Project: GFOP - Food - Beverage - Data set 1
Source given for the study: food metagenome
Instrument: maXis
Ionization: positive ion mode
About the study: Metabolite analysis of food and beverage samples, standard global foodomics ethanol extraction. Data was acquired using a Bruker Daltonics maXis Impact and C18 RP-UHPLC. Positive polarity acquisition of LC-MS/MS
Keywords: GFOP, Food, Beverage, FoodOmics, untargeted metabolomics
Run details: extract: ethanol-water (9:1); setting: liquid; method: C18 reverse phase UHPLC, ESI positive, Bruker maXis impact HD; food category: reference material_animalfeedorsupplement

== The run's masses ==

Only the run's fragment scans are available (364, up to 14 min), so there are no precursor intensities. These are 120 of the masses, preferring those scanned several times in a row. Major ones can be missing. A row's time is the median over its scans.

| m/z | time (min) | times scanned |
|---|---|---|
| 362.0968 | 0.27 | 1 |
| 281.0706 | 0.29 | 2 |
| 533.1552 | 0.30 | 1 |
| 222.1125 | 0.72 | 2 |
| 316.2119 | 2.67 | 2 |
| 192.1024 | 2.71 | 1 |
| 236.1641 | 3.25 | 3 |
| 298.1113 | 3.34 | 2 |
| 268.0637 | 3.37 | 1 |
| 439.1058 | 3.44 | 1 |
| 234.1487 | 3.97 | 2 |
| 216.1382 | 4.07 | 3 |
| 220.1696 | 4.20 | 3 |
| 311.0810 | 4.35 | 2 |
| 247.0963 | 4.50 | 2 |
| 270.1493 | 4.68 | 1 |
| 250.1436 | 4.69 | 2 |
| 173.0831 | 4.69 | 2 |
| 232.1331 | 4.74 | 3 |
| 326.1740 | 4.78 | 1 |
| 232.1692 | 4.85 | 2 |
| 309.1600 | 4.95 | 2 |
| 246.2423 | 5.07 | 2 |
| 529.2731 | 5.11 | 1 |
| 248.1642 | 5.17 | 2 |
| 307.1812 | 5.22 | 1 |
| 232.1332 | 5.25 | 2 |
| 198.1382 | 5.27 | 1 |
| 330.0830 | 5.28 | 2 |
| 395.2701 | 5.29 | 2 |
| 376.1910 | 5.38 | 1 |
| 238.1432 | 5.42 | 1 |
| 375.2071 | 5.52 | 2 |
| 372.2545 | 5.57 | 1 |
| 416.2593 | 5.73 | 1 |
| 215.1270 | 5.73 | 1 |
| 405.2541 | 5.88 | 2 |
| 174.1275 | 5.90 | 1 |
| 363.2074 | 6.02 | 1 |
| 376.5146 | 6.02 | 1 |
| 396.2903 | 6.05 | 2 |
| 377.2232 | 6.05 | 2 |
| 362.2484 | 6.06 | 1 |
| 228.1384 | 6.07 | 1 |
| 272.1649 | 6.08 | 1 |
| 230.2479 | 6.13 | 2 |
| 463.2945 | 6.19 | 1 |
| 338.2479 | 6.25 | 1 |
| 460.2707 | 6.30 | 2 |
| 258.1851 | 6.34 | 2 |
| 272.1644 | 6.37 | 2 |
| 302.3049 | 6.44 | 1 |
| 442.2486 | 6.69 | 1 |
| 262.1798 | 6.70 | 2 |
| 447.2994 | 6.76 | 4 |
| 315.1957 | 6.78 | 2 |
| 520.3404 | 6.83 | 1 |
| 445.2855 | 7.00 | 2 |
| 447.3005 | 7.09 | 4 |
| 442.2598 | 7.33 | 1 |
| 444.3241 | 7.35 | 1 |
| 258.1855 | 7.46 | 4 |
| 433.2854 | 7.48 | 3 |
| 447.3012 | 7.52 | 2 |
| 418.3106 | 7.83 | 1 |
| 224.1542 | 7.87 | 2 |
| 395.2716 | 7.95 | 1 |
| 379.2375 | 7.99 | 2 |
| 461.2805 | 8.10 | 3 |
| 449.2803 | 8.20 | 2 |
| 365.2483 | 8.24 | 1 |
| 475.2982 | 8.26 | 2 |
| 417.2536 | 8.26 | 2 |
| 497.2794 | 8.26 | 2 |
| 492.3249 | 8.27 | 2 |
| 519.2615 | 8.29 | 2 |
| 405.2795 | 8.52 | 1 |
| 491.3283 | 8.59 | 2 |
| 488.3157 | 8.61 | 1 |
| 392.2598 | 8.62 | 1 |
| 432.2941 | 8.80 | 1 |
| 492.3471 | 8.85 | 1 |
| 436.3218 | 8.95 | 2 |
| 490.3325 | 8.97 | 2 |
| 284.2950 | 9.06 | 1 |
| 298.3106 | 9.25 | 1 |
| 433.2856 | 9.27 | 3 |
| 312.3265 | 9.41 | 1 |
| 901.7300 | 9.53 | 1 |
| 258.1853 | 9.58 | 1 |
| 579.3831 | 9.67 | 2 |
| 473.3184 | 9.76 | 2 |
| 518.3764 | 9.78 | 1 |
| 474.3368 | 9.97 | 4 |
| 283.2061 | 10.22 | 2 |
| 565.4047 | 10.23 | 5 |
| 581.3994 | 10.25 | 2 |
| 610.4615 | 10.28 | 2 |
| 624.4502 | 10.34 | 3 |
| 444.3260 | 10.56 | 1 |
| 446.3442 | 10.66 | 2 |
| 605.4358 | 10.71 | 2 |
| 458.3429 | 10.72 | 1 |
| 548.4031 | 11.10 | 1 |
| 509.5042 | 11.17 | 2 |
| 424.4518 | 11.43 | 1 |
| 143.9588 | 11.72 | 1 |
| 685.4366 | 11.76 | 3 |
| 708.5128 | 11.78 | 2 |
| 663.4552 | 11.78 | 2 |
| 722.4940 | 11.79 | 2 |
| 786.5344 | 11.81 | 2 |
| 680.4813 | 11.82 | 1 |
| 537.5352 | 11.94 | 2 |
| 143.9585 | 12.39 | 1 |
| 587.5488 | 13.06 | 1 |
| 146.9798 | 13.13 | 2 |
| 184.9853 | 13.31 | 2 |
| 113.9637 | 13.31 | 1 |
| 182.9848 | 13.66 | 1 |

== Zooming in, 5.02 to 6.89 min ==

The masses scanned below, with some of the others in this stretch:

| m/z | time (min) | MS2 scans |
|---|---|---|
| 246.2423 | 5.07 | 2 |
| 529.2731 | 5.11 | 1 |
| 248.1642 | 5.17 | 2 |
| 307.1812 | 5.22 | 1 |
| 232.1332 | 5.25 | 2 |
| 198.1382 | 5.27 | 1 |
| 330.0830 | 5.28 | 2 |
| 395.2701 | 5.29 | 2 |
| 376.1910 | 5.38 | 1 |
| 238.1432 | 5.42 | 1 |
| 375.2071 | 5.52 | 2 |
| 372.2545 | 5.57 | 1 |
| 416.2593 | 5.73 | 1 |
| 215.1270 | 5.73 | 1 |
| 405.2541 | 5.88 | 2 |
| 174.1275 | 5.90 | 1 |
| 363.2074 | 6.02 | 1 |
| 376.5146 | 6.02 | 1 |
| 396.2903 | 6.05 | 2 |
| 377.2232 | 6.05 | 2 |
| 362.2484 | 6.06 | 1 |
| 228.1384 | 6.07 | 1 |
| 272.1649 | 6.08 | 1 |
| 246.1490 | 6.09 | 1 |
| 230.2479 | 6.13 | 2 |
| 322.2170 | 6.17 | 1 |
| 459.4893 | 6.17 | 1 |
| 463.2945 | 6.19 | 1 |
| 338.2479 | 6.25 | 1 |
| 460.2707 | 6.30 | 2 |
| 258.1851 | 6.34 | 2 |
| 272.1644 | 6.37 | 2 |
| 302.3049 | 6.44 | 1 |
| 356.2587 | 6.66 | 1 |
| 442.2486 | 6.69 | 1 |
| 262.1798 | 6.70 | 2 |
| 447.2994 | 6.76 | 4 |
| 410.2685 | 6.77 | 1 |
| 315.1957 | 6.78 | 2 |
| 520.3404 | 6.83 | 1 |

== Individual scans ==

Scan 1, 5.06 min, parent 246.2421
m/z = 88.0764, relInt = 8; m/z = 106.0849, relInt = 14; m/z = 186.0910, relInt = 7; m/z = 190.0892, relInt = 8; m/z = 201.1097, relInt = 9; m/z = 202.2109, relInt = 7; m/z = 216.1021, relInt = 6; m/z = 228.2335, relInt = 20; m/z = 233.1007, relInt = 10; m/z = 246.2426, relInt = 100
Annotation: Ion formula C14H32NO2+; adduct and structure open. A better scan would help confirm this.

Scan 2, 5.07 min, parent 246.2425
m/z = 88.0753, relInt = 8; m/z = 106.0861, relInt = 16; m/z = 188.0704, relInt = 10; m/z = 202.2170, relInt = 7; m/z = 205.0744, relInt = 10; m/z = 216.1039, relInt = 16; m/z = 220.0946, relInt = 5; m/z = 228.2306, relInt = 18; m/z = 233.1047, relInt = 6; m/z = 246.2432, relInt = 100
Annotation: Ion formula C14H32NO2+; adduct and structure open.

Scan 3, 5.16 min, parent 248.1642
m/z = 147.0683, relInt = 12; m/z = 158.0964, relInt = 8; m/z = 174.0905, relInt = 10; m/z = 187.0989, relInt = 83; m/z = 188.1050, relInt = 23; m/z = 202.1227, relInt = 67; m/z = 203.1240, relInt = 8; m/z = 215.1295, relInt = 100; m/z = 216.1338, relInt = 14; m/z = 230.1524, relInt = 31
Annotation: Likely formula C15H21NO2 ([M+H]+, ion C15H22NO2+).
Assigned peaks: 147.0683: C9H9NO+•; 158.0964: C11H12N+; 174.0905: C11H12NO+; 187.0989: C12H13NO+•; 202.1227: C13H16NO+; 215.1295: C14H17NO+•; 230.1524: C15H20NO+

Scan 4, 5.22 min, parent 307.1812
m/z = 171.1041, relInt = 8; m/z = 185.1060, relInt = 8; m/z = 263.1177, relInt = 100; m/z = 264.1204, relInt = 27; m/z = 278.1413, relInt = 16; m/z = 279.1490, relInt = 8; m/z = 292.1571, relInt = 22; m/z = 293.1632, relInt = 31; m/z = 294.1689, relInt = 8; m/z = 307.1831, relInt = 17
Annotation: Formula only (level 4): ion C20H23N2O+; adduct uncertain.
Assigned peaks: 185.1060: C12H13N2+; 263.1177: C17H15N2O+; 278.1413: C18H18N2O+•; 279.1490: C18H19N2O+; 292.1571: C19H20N2O+•; 293.1632: C19H21N2O+; 307.1831: precursor

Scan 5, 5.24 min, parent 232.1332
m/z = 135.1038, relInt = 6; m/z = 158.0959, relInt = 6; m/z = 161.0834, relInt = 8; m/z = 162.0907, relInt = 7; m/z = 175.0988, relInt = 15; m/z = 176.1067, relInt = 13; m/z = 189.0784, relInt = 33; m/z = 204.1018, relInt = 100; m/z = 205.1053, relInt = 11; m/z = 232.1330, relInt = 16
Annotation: Likely formula C14H17NO2 ([M+H]+, ion C14H18NO2+).
Assigned peaks: 158.0959: C11H12N+; 162.0907: C10H12NO+; 175.0988: C11H13NO+•; 176.1067: C11H14NO+; 189.0784: C11H11NO2+•; 204.1018: C12H14NO2+; 232.1330: precursor
Ranked candidates for C14H17NO2 [M+H]+: 6-ethoxy-2,2,4-trimethylquinolin-8-one, CCOC1=CC(=O)C2=NC(C)(C)C=C(C)C2=C1 (14%); none of these (86%)

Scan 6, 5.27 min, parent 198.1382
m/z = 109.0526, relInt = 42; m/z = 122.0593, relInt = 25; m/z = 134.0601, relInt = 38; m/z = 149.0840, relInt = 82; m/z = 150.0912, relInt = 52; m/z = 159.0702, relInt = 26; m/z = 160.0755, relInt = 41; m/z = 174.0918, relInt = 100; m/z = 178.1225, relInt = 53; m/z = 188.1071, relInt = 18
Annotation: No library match. Formula: undetermined.

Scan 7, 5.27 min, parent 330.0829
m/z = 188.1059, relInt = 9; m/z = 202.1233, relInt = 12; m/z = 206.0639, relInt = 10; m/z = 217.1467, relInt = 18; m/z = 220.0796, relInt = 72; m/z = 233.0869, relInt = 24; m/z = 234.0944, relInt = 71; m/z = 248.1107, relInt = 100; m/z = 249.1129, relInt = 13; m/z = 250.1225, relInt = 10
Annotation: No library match. Ranked ion formulas (unconfirmed): C14H20NO4S2+, score 0.59. Top candidate: [M+H]+ of C14H19NO4S2. Assuming C14H20NO4S2+: assigned product ions: 248.1107 C14H18NOS+, 234.0944 C13H16NOS+, 220.0796 C12H14NOS+, 206.0639 C11H12NOS+, 202.1233 C13H16NO+, 188.1059 C12H14NO+.

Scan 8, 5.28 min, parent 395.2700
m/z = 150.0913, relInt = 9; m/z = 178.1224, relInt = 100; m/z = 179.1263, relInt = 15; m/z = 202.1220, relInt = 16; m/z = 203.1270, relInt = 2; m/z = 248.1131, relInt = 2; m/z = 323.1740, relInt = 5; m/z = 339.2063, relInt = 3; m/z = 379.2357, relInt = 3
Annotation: Likely formula C25H34N2O2 ([M+H]+, ion C25H35N2O2+).
Assigned peaks: 150.0913: C9H12NO+; 178.1224: C11H16NO+; 202.1220: C13H16NO+; 323.1740: C20H23N2O2+

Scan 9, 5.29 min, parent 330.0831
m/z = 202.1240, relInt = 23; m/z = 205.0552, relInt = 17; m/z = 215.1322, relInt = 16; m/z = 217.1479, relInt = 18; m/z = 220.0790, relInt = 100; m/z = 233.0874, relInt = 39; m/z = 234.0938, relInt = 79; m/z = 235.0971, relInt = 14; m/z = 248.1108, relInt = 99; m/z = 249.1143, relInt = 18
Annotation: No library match. Ranked ion formulas (unconfirmed): C14H20NO4S2+, score 0.18.

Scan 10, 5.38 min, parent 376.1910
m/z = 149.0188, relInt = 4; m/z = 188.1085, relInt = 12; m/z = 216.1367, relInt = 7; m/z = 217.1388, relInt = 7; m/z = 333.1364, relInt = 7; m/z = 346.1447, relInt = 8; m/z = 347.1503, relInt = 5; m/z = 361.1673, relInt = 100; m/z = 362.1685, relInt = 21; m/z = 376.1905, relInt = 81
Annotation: Ion formula C24H26NO3+; adduct and structure open.
Assigned peaks: 216.1367: C14H18NO+; 346.1447: C22H20NO3+; 361.1673: C23H23NO3+•; 376.1905: precursor

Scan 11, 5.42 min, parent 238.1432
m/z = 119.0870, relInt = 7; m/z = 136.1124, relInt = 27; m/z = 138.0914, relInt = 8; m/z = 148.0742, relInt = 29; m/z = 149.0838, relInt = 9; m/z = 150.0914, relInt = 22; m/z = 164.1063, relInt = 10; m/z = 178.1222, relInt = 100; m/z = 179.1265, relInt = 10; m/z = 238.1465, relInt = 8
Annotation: Likely formula C13H19NO3 ([M+H]+, ion C13H20NO3+). A better scan would help confirm this.
Assigned peaks: 136.1124: C9H14N+; 138.0914: C8H12NO+; 150.0914: C9H12NO+; 164.1063: C10H14NO+; 178.1222: C11H16NO+

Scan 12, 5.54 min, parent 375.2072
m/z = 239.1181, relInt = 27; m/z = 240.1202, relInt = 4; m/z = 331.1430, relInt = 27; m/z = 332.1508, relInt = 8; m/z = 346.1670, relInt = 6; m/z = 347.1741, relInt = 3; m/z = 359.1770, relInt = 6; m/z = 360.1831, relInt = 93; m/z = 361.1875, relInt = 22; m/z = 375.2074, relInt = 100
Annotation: Likely formula C24H26N2O2 ([M+H]+, ion C24H27N2O2+).
Assigned peaks: 239.1181: C15H15N2O+; 331.1430: C21H19N2O2+; 359.1770: C23H23N2O2+; 360.1831: C23H24N2O2+•; 375.2074: precursor

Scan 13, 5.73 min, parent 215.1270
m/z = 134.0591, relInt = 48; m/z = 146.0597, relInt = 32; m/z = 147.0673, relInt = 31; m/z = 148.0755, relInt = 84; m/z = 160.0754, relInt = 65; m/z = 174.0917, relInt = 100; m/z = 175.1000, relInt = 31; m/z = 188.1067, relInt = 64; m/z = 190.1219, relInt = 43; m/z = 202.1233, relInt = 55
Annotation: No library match. Formula: undetermined.

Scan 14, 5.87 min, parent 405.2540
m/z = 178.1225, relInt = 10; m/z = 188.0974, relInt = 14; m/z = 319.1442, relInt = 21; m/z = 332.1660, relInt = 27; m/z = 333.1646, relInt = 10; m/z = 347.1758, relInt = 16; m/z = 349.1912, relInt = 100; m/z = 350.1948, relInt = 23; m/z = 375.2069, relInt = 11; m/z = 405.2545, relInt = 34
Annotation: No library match. Ranked ion formulas (unconfirmed): C26H33N2O2+, score 0.41. Losses from the precursor: C4H8 to 349.1912.

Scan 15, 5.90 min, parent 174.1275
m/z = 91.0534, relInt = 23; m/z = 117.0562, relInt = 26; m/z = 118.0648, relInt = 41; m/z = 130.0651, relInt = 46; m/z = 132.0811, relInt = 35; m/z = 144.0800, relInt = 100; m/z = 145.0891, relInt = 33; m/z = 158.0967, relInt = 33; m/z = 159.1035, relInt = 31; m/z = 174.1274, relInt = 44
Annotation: [M+H]+ of C12H15N, probably 2,2,4-Trimethyl-1,2-dihydroquinoline, CC1=CC(C)(C)Nc2ccccc21. Class: Quinolines and derivatives.
Assigned peaks: 91.0534: C7H7+; 117.0562: C8H7N+•; 118.0648: C8H8N+; 130.0651: C9H8N+; 132.0811: C9H10N+; 144.0800: C10H10N+; 145.0891: C10H11N+•; 158.0967: C11H12N+; 159.1035: C11H13N+•; 174.1274: precursor
Ranked candidates for C12H15N [M+H]+: 2,2,4-Trimethyl-1,2-dihydroquinoline, CC1=CC(C)(C)Nc2ccccc21 (83%); none of these (17%)

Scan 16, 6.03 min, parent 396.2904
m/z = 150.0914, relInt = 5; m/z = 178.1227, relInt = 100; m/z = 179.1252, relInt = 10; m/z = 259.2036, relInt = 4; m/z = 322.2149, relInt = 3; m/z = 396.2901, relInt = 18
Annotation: Likely formula C26H37NO2 ([M+H]+, ion C26H38NO2+).
Assigned peaks: 150.0914: C9H12NO+; 178.1227: C11H16NO+; 396.2901: precursor

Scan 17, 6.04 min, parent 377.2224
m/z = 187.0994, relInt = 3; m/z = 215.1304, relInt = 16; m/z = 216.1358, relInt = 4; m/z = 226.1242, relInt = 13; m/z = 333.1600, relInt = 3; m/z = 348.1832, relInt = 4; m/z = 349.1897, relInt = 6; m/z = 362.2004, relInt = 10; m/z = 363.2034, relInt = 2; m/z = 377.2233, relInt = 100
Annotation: Ion formula C24H29N2O2+; adduct and structure open.
Assigned peaks: 187.0994: C12H13NO+•; 215.1304: C14H17NO+•; 333.1600: C21H21N2O2+; 348.1832: C22H24N2O2+•; 349.1897: C22H25N2O2+; 362.2004: C23H26N2O2+•; 377.2233: precursor

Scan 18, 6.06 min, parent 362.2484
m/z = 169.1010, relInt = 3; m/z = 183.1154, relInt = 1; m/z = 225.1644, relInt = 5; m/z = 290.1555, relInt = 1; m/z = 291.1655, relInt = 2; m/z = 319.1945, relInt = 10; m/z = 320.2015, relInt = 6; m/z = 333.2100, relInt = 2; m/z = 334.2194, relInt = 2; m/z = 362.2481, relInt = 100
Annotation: Best ion formula, uncertain: C25H32NO+.
Assigned peaks: 169.1010: C13H13+; 225.1644: C17H21+; 319.1945: C22H25NO+•; 320.2015: C22H26NO+; 333.2100: C23H27NO+•; 362.2481: precursor

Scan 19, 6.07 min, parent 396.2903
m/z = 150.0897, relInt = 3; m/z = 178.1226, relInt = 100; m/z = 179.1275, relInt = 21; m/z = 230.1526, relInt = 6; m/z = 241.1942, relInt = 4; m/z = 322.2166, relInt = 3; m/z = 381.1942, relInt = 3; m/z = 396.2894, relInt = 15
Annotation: Likely formula C26H37NO2 ([M+H]+, ion C26H38NO2+).
Assigned peaks: 178.1226: C11H16NO+; 230.1526: C15H20NO+; 241.1942: C18H25+; 396.2894: precursor

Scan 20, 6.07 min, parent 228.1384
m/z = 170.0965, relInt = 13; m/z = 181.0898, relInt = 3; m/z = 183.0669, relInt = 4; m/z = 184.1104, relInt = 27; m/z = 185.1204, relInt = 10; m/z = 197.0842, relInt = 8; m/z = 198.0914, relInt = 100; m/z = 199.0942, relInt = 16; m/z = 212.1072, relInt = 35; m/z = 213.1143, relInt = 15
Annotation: Ion formula C15H18NO+; adduct and structure open.
Assigned peaks: 170.0965: C12H12N+; 198.0914: C13H12NO+; 212.1072: C14H14NO+; 213.1143: C14H15NO+•

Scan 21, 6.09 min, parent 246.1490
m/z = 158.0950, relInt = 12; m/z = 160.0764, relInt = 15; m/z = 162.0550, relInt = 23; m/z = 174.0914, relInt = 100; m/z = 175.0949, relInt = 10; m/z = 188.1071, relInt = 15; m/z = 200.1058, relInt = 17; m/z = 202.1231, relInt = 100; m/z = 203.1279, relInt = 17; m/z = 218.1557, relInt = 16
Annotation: Likely formula C15H19NO2 ([M+H]+, ion C15H20NO2+).
Assigned peaks: 160.0764: C10H10NO+; 162.0550: C9H8NO2+; 174.0914: C11H12NO+; 188.1071: C12H14NO+; 200.1058: C13H14NO+; 202.1231: C13H16NO+

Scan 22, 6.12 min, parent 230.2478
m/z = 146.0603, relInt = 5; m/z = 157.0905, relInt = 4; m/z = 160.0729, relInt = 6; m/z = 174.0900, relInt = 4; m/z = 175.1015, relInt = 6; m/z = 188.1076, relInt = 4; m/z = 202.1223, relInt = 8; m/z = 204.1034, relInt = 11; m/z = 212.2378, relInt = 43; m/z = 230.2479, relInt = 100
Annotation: Ion formula C14H32NO+; adduct and structure open.
Assigned peaks: 212.2378: C14H30N+; 230.2479: precursor
Ranked candidates for C14H31NO [M+H]+: 12-(dimethylamino)dodecan-6-ol, CCCCCC(O)CCCCCCN(C)C (8%); 12-(dimethylamino)dodecan-2-ol, CC(O)CCCCCCCCCCN(C)C (6%); none of these (86%)

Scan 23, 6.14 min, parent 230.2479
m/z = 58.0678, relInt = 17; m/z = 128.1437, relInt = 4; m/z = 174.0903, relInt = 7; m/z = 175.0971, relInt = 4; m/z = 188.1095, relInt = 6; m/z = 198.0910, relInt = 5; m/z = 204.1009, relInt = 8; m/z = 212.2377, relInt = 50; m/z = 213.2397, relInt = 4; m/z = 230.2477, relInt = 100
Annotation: Likely formula C14H31NO ([M+H]+, ion C14H32NO+).
Assigned peaks: 128.1437: C8H18N+; 212.2377: C14H30N+; 230.2477: precursor

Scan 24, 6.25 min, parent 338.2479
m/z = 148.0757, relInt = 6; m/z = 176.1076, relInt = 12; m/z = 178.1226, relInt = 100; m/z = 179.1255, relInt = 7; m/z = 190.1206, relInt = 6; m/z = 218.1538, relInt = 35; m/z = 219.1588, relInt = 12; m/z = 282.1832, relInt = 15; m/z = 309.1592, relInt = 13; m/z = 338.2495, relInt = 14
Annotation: Likely formula C23H31NO ([M+H]+, ion C23H32NO+).
Assigned peaks: 148.0757: C9H10NO+; 176.1076: C11H14NO+; 178.1226: C11H16NO+; 218.1538: C14H20NO+; 338.2495: precursor

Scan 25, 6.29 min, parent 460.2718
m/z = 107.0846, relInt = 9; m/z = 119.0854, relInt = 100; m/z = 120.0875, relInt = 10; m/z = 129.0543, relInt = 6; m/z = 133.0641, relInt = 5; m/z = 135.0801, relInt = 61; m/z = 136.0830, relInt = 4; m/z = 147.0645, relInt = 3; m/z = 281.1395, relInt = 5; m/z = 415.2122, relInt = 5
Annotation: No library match. Formula: undetermined. Fragments with one fitting formula: 119.0854 C9H11+, 107.0846 C8H11+.

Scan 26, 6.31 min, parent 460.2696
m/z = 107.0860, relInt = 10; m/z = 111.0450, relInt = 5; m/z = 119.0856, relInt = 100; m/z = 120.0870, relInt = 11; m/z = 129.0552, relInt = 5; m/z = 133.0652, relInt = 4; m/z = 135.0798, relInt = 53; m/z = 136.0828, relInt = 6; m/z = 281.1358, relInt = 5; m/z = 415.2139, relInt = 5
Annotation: Likely formula C26H34O6 ([M+NH4]+, ion C26H38NO6+). A better scan would help confirm this.
Assigned peaks: 107.0860: C8H11+; 119.0856: C9H11+; 129.0552: C6H9O3+; 133.0652: C9H9O+; 135.0798: C9H11O+

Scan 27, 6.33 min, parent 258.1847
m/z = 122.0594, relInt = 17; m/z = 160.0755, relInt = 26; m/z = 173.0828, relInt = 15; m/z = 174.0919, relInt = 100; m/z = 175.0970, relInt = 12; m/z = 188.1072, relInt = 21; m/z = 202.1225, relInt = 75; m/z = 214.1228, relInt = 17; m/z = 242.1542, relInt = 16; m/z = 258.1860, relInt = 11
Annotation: Likely formula C17H23NO ([M+H]+, ion C17H24NO+).
Assigned peaks: 122.0594: C7H8NO+; 160.0755: C10H10NO+; 173.0828: C11H11NO+•; 174.0919: C11H12NO+; 188.1072: C12H14NO+; 202.1225: C13H16NO+; 214.1228: C14H16NO+; 242.1542: C16H20NO+; 258.1860: precursor

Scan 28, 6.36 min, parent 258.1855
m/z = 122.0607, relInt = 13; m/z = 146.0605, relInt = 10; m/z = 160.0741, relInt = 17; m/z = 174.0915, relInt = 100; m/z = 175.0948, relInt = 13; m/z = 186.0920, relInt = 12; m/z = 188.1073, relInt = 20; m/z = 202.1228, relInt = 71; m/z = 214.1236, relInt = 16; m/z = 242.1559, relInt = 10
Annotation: Likely formula C17H23NO ([M+H]+, ion C17H24NO+).
Assigned peaks: 122.0607: C7H8NO+; 146.0605: C9H8NO+; 174.0915: C11H12NO+; 186.0920: C12H12NO+; 188.1073: C12H14NO+; 202.1228: C13H16NO+; 214.1236: C14H16NO+

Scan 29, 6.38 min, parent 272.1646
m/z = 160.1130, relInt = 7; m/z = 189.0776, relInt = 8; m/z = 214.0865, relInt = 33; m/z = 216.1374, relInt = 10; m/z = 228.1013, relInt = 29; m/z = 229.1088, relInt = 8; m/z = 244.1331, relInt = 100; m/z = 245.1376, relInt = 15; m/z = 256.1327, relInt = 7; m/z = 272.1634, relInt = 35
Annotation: Ion formula C17H22NO2+; adduct and structure open.
Assigned peaks: 214.0865: C13H12NO2+; 216.1374: C14H18NO+; 228.1013: C14H14NO2+; 244.1331: C15H18NO2+; 256.1327: C16H18NO2+; 272.1634: precursor

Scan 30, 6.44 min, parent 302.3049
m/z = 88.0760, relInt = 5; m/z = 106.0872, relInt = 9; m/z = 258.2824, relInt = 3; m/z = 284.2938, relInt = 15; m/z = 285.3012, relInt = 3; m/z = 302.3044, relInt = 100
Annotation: Ion formula C18H40NO2+; adduct and structure open.
Assigned peaks: 88.0760: C4H10NO+; 284.2938: C18H38NO+; 302.3044: precursor

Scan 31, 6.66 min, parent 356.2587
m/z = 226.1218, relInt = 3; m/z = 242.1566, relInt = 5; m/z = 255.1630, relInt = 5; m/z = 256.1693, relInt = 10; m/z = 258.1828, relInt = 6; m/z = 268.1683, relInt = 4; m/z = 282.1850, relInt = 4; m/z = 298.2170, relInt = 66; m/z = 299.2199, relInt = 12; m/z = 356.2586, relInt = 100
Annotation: Likely formula C23H33NO2 ([M+H]+, ion C23H34NO2+).
Assigned peaks: 226.1218: C15H16NO+; 256.1693: C17H22NO+; 268.1683: C18H22NO+; 282.1850: C19H24NO+; 298.2170: C20H28NO+; 356.2586: precursor

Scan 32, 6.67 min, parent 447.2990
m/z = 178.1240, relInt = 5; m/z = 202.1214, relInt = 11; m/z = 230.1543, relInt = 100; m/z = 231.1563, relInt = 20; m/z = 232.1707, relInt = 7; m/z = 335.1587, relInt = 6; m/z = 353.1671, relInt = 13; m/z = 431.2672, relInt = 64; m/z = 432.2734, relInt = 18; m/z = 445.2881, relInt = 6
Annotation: Likely formula C29H38N2O2 ([M+H]+, ion C29H39N2O2+).
Assigned peaks: 202.1214: C13H16NO+; 230.1543: C15H20NO+; 232.1707: C15H22NO+; 431.2672: C28H35N2O2+

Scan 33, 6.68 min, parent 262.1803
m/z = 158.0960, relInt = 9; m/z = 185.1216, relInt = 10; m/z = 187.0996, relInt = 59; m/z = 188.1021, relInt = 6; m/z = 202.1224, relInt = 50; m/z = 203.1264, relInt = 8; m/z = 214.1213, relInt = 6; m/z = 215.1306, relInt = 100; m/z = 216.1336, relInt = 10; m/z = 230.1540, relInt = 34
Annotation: Likely formula C16H23NO2 ([M+H]+, ion C16H24NO2+).
Assigned peaks: 158.0960: C11H12N+; 187.0996: C12H13NO+•; 202.1224: C13H16NO+; 214.1213: C14H16NO+; 215.1306: C14H17NO+•; 230.1540: C15H20NO+

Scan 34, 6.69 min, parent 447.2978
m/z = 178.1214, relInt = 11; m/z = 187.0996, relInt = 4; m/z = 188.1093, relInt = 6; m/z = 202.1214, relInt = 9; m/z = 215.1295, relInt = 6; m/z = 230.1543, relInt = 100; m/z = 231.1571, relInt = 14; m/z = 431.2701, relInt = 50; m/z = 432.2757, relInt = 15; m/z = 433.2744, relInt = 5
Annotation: Likely formula C29H38N2O2 ([M+H]+, ion C29H39N2O2+).
Assigned peaks: 178.1214: C11H16NO+; 202.1214: C13H16NO+; 230.1543: C15H20NO+; 431.2701: C28H35N2O2+

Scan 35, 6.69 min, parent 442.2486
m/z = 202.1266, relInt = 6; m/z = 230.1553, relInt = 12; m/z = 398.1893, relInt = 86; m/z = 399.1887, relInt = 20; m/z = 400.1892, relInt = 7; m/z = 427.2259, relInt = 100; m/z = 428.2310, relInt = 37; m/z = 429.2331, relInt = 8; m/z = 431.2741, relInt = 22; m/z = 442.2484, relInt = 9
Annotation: Best ion formula, uncertain: C28H32N3O2+.

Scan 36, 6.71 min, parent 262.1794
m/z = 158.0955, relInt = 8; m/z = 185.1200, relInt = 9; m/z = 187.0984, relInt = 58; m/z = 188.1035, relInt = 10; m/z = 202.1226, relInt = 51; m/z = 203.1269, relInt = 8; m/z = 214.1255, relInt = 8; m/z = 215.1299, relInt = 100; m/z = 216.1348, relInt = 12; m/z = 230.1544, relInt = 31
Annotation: Likely formula C16H23NO2 ([M+H]+, ion C16H24NO2+).
Assigned peaks: 158.0955: C11H12N+; 187.0984: C12H13NO+•; 202.1226: C13H16NO+; 215.1299: C14H17NO+•; 230.1544: C15H20NO+

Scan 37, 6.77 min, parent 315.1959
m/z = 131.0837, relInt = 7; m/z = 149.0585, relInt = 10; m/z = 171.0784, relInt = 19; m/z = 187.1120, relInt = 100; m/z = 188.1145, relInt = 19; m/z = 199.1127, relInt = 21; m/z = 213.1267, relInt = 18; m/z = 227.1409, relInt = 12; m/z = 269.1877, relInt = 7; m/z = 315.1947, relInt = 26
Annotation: Best ion formula, uncertain: C20H27O3+. This spectrum alone may not be enough to confirm it.
Assigned peaks: 187.1120: C13H15O+; 199.1127: C14H15O+; 213.1267: C15H17O+; 315.1947: precursor

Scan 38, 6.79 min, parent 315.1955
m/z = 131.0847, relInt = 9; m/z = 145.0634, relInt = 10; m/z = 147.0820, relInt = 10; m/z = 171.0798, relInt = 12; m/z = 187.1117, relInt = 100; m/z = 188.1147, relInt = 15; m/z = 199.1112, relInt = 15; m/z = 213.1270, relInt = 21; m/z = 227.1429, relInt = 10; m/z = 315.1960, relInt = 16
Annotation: [M+H]+ of 1,4a-dimethyl-9-oxo-7-propan-2-yl-3,4,10,10a-tetrahydro-2H-phenanthrene-1-carboxylic acid (C20H26O3); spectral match. CC(C)c1ccc2c(c1)C(=O)CC1C(C)(C(=O)O)CCCC21C.
Assigned peaks: 131.0847: C10H11+; 171.0798: C12H11O+; 187.1117: C13H15O+; 199.1112: C14H15O+; 213.1270: C15H17O+; 227.1429: C16H19O+; 315.1960: precursor

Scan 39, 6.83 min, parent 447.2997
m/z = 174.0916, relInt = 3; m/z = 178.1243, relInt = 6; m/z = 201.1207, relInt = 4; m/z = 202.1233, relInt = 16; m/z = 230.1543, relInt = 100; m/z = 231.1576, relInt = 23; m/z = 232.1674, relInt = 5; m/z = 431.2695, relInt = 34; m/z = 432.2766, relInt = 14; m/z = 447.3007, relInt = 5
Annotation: Likely formula C29H38N2O2 ([M+H]+, ion C29H39N2O2+).
Assigned peaks: 202.1233: C13H16NO+; 230.1543: C15H20NO+; 431.2695: C28H35N2O2+; 432.2766: C28H36N2O2+•; 447.3007: precursor

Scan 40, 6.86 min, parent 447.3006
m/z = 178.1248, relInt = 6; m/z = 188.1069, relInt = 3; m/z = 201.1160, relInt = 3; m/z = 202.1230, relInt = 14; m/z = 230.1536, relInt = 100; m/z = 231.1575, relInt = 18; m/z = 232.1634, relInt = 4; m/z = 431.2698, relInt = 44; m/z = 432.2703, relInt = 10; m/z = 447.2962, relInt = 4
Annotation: Likely formula C29H38N2O2 ([M+H]+, ion C29H39N2O2+).
Assigned peaks: 202.1230: C13H16NO+; 230.1536: C15H20NO+; 431.2698: C28H35N2O2+; 447.2962: precursor

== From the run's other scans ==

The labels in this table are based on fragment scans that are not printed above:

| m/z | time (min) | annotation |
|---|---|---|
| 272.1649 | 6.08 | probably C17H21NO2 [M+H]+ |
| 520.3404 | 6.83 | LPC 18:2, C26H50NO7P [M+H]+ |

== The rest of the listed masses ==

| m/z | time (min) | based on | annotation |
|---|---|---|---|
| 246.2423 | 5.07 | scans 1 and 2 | probably C14H32NO2+ |
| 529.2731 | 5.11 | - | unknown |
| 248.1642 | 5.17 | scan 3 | probably C15H21NO2 [M+H]+ |
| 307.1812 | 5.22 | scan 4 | C20H23N2O+ |
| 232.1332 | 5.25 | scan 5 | probably C14H17NO2 [M+H]+ |
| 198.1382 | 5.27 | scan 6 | unknown |
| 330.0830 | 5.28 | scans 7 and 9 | unknown |
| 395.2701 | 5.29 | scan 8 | probably C25H34N2O2 [M+H]+ |
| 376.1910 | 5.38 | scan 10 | C24H26NO3+ |
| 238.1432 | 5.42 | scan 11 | probably C13H19NO3 [M+H]+ |
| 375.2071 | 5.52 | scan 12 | probably C24H26N2O2 [M+H]+ |
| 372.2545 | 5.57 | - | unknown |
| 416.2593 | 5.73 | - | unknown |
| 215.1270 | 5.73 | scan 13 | unknown |
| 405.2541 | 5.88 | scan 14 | unknown |
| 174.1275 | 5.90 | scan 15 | likely 2,2,4-Trimethyl-1,2-dihydroquinoline, C12H15N [M+H]+, usually a lab contaminant |
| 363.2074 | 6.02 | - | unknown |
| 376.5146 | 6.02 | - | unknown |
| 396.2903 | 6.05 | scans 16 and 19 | probably C26H37NO2 [M+H]+ |
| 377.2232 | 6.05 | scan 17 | C24H29N2O2+ |
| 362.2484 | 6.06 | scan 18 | tentatively C25H32NO+ |
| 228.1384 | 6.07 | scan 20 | C15H18NO+ |
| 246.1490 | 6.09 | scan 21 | probably C15H19NO2 [M+H]+ |
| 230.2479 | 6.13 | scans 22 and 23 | probably C14H31NO [M+H]+ |
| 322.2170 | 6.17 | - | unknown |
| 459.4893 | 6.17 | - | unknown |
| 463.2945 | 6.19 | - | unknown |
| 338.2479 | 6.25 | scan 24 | probably C23H31NO [M+H]+ |
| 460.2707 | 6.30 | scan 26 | probably C26H34O6 [M+NH4]+ |
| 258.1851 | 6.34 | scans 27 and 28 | probably C17H23NO [M+H]+ |
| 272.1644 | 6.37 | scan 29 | C17H22NO2+ |
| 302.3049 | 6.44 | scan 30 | C18H40NO2+ |
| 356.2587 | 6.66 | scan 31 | probably C23H33NO2 [M+H]+ |
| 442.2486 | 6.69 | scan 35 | tentatively C28H32N3O2+ |
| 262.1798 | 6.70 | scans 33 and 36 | probably C16H23NO2 [M+H]+ |
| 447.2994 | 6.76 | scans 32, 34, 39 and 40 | probably C29H38N2O2 [M+H]+ |
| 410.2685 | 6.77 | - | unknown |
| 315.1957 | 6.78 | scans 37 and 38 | putatively 1,4a-dimethyl-9-oxo-7-propan-2-yl-3,4,10,10a-tetrahydro-2H-phenanthrene-1-carboxylic acid, C20H26O3 [M+H]+ |